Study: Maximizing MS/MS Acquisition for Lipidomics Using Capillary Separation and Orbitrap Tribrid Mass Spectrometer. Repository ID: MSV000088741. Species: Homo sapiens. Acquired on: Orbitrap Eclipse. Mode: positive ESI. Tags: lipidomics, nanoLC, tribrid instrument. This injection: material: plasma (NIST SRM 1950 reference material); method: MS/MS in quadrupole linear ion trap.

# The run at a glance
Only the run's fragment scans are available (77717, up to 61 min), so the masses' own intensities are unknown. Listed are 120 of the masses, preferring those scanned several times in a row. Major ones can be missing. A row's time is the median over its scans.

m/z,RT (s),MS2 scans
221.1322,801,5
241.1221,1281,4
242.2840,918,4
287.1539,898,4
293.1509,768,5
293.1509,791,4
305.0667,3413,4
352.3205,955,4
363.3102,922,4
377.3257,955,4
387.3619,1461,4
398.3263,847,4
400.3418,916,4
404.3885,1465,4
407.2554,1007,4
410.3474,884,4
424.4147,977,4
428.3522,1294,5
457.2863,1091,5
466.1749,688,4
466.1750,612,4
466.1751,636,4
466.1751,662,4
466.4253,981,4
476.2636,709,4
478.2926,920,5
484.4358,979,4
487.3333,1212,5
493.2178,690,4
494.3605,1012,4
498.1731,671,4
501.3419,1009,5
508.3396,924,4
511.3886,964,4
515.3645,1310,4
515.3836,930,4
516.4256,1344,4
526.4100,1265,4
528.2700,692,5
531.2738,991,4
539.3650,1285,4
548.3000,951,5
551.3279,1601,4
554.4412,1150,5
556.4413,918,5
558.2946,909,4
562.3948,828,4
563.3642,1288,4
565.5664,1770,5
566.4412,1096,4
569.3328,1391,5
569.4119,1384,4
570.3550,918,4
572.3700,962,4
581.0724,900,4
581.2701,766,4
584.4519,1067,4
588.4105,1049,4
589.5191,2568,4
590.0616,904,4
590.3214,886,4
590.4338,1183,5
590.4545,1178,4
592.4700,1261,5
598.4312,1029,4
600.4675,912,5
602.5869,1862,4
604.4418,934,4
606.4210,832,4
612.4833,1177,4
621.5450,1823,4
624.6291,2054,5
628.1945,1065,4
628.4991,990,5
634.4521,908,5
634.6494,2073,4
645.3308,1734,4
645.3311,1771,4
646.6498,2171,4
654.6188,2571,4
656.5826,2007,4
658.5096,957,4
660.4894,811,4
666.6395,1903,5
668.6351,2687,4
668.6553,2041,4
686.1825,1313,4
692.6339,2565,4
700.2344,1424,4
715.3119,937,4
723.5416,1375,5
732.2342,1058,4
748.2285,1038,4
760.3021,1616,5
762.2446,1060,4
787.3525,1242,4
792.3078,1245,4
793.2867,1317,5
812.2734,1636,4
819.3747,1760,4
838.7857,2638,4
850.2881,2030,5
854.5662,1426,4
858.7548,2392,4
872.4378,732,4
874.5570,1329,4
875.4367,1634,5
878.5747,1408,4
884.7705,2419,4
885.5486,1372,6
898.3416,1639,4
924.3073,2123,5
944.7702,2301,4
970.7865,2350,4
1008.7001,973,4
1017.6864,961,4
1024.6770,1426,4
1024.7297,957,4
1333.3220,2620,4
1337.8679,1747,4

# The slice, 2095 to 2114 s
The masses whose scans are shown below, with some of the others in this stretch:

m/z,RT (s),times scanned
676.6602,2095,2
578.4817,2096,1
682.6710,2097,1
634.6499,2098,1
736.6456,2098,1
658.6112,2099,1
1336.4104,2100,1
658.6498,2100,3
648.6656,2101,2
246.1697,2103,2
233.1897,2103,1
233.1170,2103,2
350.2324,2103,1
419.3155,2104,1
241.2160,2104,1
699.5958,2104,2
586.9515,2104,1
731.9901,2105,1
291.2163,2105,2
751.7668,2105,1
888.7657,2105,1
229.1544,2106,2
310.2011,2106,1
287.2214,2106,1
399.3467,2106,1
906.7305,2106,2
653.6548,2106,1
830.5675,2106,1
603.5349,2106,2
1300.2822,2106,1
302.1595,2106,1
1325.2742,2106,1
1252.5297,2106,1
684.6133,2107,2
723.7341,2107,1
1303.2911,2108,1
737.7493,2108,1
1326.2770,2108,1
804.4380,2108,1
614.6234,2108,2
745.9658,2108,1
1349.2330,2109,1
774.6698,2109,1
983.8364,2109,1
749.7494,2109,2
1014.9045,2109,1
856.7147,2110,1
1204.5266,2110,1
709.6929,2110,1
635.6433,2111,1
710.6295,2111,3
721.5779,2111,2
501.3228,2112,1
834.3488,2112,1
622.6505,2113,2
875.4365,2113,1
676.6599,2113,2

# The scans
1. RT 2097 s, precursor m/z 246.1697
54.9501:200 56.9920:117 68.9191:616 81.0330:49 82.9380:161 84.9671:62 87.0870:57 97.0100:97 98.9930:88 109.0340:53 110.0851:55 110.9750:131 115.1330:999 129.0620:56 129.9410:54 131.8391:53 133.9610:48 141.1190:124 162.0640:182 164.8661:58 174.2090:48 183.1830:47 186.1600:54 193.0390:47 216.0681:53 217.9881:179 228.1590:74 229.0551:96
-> Tentative composition C12H24NO4+. Some main peaks are unassigned, so the spectrum may be mixed.

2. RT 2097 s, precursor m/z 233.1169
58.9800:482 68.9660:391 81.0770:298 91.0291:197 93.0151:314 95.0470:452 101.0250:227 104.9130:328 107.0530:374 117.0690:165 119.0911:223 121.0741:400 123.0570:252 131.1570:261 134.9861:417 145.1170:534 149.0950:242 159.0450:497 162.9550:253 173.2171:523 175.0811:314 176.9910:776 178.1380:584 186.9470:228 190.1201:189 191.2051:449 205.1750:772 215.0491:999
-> Unassigned.

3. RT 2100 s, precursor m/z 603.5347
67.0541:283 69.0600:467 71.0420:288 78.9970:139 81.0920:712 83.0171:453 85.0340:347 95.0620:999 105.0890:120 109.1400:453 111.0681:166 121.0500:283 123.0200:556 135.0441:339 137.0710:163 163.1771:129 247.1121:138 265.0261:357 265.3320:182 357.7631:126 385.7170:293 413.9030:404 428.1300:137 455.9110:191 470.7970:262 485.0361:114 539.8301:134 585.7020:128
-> Unassigned.

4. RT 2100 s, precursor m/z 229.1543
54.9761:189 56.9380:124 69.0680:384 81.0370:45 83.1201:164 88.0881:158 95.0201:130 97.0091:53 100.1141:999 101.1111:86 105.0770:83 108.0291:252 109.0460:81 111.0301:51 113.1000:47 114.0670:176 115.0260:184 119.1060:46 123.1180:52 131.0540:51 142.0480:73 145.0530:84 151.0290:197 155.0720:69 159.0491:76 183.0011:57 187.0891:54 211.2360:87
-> Tentative composition C11H21N2O3+. This scan alone may not settle the call. Some main peaks are unassigned, so the spectrum may be mixed.

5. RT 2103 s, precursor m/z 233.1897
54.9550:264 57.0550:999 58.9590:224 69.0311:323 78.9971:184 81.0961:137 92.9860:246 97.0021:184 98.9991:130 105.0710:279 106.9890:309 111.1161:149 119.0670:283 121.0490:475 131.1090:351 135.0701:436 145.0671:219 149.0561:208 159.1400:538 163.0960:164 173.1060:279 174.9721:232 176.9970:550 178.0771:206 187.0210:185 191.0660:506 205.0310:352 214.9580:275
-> Not annotated.

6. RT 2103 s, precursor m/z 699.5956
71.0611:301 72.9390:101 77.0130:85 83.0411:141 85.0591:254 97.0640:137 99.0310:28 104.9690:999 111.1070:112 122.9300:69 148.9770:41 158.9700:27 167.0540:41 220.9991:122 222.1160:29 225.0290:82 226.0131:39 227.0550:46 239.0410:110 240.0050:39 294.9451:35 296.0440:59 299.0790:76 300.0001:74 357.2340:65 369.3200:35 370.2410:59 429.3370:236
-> Tentative composition C42H83O5S+. This scan alone may not settle the call. Some main peaks are unassigned, so the spectrum may be mixed.

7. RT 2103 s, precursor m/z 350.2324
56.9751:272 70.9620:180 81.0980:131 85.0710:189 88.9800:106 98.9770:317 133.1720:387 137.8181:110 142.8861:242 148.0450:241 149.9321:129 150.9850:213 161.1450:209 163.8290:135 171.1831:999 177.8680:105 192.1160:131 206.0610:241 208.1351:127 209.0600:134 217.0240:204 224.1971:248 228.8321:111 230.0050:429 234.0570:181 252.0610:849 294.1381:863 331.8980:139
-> Tentative composition C20H32NO4+. Some main peaks are unassigned, so the spectrum may be mixed.

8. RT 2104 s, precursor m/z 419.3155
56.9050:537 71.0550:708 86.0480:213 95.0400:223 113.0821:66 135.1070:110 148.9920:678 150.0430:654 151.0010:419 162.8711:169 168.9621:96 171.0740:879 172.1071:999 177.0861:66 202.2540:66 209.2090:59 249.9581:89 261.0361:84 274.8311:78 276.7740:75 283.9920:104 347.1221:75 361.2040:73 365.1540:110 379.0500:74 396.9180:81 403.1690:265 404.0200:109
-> Not annotated.

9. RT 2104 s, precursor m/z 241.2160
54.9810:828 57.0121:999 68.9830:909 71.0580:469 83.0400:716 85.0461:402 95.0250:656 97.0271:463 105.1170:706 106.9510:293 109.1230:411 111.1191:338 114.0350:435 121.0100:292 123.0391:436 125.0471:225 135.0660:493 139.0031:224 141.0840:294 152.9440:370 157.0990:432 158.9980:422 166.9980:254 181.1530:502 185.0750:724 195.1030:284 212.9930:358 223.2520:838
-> Unassigned.

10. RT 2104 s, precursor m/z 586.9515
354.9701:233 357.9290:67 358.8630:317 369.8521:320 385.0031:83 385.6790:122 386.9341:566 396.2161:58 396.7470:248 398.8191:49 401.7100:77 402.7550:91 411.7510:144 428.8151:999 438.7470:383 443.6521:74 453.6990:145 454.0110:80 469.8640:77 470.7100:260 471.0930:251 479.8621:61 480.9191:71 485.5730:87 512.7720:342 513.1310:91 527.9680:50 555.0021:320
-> Reads as inorganic or metal-containing ion.

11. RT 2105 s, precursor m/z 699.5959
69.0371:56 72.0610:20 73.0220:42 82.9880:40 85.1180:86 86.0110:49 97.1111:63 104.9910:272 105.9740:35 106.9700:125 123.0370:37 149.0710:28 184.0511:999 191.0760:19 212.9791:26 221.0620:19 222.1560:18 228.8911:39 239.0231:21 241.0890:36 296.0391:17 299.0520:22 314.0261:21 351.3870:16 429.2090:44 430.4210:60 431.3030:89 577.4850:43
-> Tentative composition C42H83O5S+. This scan alone may not settle the call.

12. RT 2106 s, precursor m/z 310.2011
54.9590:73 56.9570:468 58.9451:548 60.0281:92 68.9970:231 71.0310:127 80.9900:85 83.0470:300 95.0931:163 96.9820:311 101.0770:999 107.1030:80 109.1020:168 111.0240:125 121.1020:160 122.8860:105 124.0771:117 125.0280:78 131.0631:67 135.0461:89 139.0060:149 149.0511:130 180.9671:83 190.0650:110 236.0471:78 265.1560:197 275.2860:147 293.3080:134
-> Tentative composition C17H28NO4+. Some main peaks are unassigned, so the spectrum may be mixed.

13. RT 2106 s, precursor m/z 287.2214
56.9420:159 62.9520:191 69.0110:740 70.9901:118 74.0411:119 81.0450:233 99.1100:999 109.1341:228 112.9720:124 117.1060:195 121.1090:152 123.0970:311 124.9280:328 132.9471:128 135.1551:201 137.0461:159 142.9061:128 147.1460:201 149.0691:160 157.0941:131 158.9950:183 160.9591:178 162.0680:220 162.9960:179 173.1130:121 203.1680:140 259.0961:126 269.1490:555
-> No confident match or formula.

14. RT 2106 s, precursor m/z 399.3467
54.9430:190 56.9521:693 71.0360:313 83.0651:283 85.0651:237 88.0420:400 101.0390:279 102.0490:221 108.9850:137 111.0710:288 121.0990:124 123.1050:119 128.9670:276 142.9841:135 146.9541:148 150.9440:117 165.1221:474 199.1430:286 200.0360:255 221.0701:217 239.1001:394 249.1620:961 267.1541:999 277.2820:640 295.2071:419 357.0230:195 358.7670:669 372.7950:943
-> Tentative composition C24H47O4+. Some main peaks are unassigned, so the spectrum may be mixed.

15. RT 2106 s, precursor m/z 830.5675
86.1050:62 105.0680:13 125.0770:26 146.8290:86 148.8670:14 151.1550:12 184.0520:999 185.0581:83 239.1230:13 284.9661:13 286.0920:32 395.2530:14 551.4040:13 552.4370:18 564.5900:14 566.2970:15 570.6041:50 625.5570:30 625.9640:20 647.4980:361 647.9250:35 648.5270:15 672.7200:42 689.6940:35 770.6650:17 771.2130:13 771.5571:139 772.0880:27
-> Tentative composition C46H82NNaO8P+.

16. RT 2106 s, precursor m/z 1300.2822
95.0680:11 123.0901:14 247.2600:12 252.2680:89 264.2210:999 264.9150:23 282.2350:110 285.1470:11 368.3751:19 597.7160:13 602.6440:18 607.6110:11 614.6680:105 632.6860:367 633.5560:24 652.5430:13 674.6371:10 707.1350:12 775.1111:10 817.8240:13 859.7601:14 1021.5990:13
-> Composition C84H167N2O6+; not identified further. This scan alone may not settle the call.

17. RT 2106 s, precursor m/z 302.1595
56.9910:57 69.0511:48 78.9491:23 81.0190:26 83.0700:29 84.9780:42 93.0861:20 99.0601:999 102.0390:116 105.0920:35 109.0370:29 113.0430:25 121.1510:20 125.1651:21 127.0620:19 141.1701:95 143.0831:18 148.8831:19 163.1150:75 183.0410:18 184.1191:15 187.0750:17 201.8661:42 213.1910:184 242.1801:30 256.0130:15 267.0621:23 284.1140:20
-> Composition C14H24NO6+; not identified further. This scan alone may not settle the call. Some main peaks are unassigned, so the spectrum may be mixed.

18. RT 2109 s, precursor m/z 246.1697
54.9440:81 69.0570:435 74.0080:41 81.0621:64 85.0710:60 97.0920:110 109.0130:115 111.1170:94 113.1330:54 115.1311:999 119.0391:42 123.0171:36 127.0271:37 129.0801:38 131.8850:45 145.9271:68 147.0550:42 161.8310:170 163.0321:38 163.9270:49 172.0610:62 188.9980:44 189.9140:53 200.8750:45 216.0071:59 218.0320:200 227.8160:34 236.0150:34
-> Tentative composition C12H24NO4+. Some main peaks are unassigned, so the spectrum may be mixed.

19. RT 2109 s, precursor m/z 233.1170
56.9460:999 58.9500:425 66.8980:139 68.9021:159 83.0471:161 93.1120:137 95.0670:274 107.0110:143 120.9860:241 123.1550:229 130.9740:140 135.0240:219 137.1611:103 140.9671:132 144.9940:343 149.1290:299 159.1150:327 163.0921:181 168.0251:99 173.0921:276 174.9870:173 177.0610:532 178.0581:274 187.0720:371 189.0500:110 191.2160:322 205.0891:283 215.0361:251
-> Tentative composition C14H17O3+. This spectrum alone may not be enough to confirm it. Some main peaks are unassigned, so the spectrum may be mixed.

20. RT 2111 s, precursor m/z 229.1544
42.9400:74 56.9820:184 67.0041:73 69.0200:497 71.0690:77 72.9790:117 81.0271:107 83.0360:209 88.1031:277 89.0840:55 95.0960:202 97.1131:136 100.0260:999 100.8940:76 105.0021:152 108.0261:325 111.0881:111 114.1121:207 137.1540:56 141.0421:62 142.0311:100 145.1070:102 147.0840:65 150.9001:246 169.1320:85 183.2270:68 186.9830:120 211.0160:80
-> Tentative composition C11H21N2O3+. This scan alone may not settle the call.

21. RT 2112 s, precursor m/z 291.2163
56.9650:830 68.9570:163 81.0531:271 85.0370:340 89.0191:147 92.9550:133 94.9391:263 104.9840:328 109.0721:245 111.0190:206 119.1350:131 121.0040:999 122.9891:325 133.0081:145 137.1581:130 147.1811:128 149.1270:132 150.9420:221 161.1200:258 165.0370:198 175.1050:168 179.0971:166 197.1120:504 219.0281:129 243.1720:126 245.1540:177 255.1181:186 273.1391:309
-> Not annotated.

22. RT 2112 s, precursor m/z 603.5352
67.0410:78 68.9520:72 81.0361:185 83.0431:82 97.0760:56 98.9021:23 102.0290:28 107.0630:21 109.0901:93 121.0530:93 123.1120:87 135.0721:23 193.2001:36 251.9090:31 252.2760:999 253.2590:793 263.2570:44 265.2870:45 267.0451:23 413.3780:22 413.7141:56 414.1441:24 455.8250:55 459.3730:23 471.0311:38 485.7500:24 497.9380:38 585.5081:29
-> Tentative composition C39H71O4+. Some main peaks are unassigned, so the spectrum may be mixed.

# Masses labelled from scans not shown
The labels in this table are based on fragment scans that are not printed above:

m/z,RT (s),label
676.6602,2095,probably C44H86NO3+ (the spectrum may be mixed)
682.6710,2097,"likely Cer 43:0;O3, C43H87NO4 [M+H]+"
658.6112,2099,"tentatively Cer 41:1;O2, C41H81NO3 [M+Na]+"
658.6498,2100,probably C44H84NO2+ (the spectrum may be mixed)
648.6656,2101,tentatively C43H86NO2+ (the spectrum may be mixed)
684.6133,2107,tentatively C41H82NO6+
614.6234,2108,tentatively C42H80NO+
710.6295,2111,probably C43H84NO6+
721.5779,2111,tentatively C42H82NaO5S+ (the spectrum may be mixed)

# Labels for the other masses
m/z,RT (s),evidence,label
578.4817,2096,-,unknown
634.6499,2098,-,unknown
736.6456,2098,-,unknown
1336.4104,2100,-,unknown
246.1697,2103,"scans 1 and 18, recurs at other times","tentatively C12H24NO4+ (the spectrum may be mixed) (perhaps background, or a peak's tail)"
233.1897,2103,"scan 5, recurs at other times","unknown (perhaps background, or a peak's tail)"
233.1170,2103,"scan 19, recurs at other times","tentatively C14H17O3+ (the spectrum may be mixed) (perhaps background, or a peak's tail)"
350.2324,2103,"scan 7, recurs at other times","tentatively C20H32NO4+ (the spectrum may be mixed) (perhaps background, or a peak's tail)"
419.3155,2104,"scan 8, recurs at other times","unknown (perhaps background, or a peak's tail)"
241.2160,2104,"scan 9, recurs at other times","unknown (perhaps background, or a peak's tail)"
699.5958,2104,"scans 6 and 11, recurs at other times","tentatively C42H83O5S+ (the spectrum may be mixed) (perhaps background, or a peak's tail)"
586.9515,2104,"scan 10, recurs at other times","probably an inorganic or metal-containing ion (perhaps background, or a peak's tail)"
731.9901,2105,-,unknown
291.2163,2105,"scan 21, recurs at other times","unknown (perhaps background, or a peak's tail)"
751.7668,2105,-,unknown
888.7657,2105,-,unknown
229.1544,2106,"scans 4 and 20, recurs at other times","tentatively C11H21N2O3+ (the spectrum may be mixed) (perhaps background, or a peak's tail)"
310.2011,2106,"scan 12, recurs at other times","tentatively C17H28NO4+ (the spectrum may be mixed) (perhaps background, or a peak's tail)"
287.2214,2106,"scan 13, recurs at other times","unknown (perhaps background, or a peak's tail)"
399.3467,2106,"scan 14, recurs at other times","tentatively C24H47O4+ (the spectrum may be mixed) (perhaps background, or a peak's tail)"
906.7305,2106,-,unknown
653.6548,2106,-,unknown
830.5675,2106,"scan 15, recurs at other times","tentatively C46H82NNaO8P+ (perhaps background, or a peak's tail)"
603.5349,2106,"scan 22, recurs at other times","tentatively C39H71O4+ (the spectrum may be mixed) (perhaps background, or a peak's tail)"
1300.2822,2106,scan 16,probably C84H167N2O6+
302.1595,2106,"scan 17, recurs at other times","probably C14H24NO6+ (the spectrum may be mixed) (perhaps background, or a peak's tail)"
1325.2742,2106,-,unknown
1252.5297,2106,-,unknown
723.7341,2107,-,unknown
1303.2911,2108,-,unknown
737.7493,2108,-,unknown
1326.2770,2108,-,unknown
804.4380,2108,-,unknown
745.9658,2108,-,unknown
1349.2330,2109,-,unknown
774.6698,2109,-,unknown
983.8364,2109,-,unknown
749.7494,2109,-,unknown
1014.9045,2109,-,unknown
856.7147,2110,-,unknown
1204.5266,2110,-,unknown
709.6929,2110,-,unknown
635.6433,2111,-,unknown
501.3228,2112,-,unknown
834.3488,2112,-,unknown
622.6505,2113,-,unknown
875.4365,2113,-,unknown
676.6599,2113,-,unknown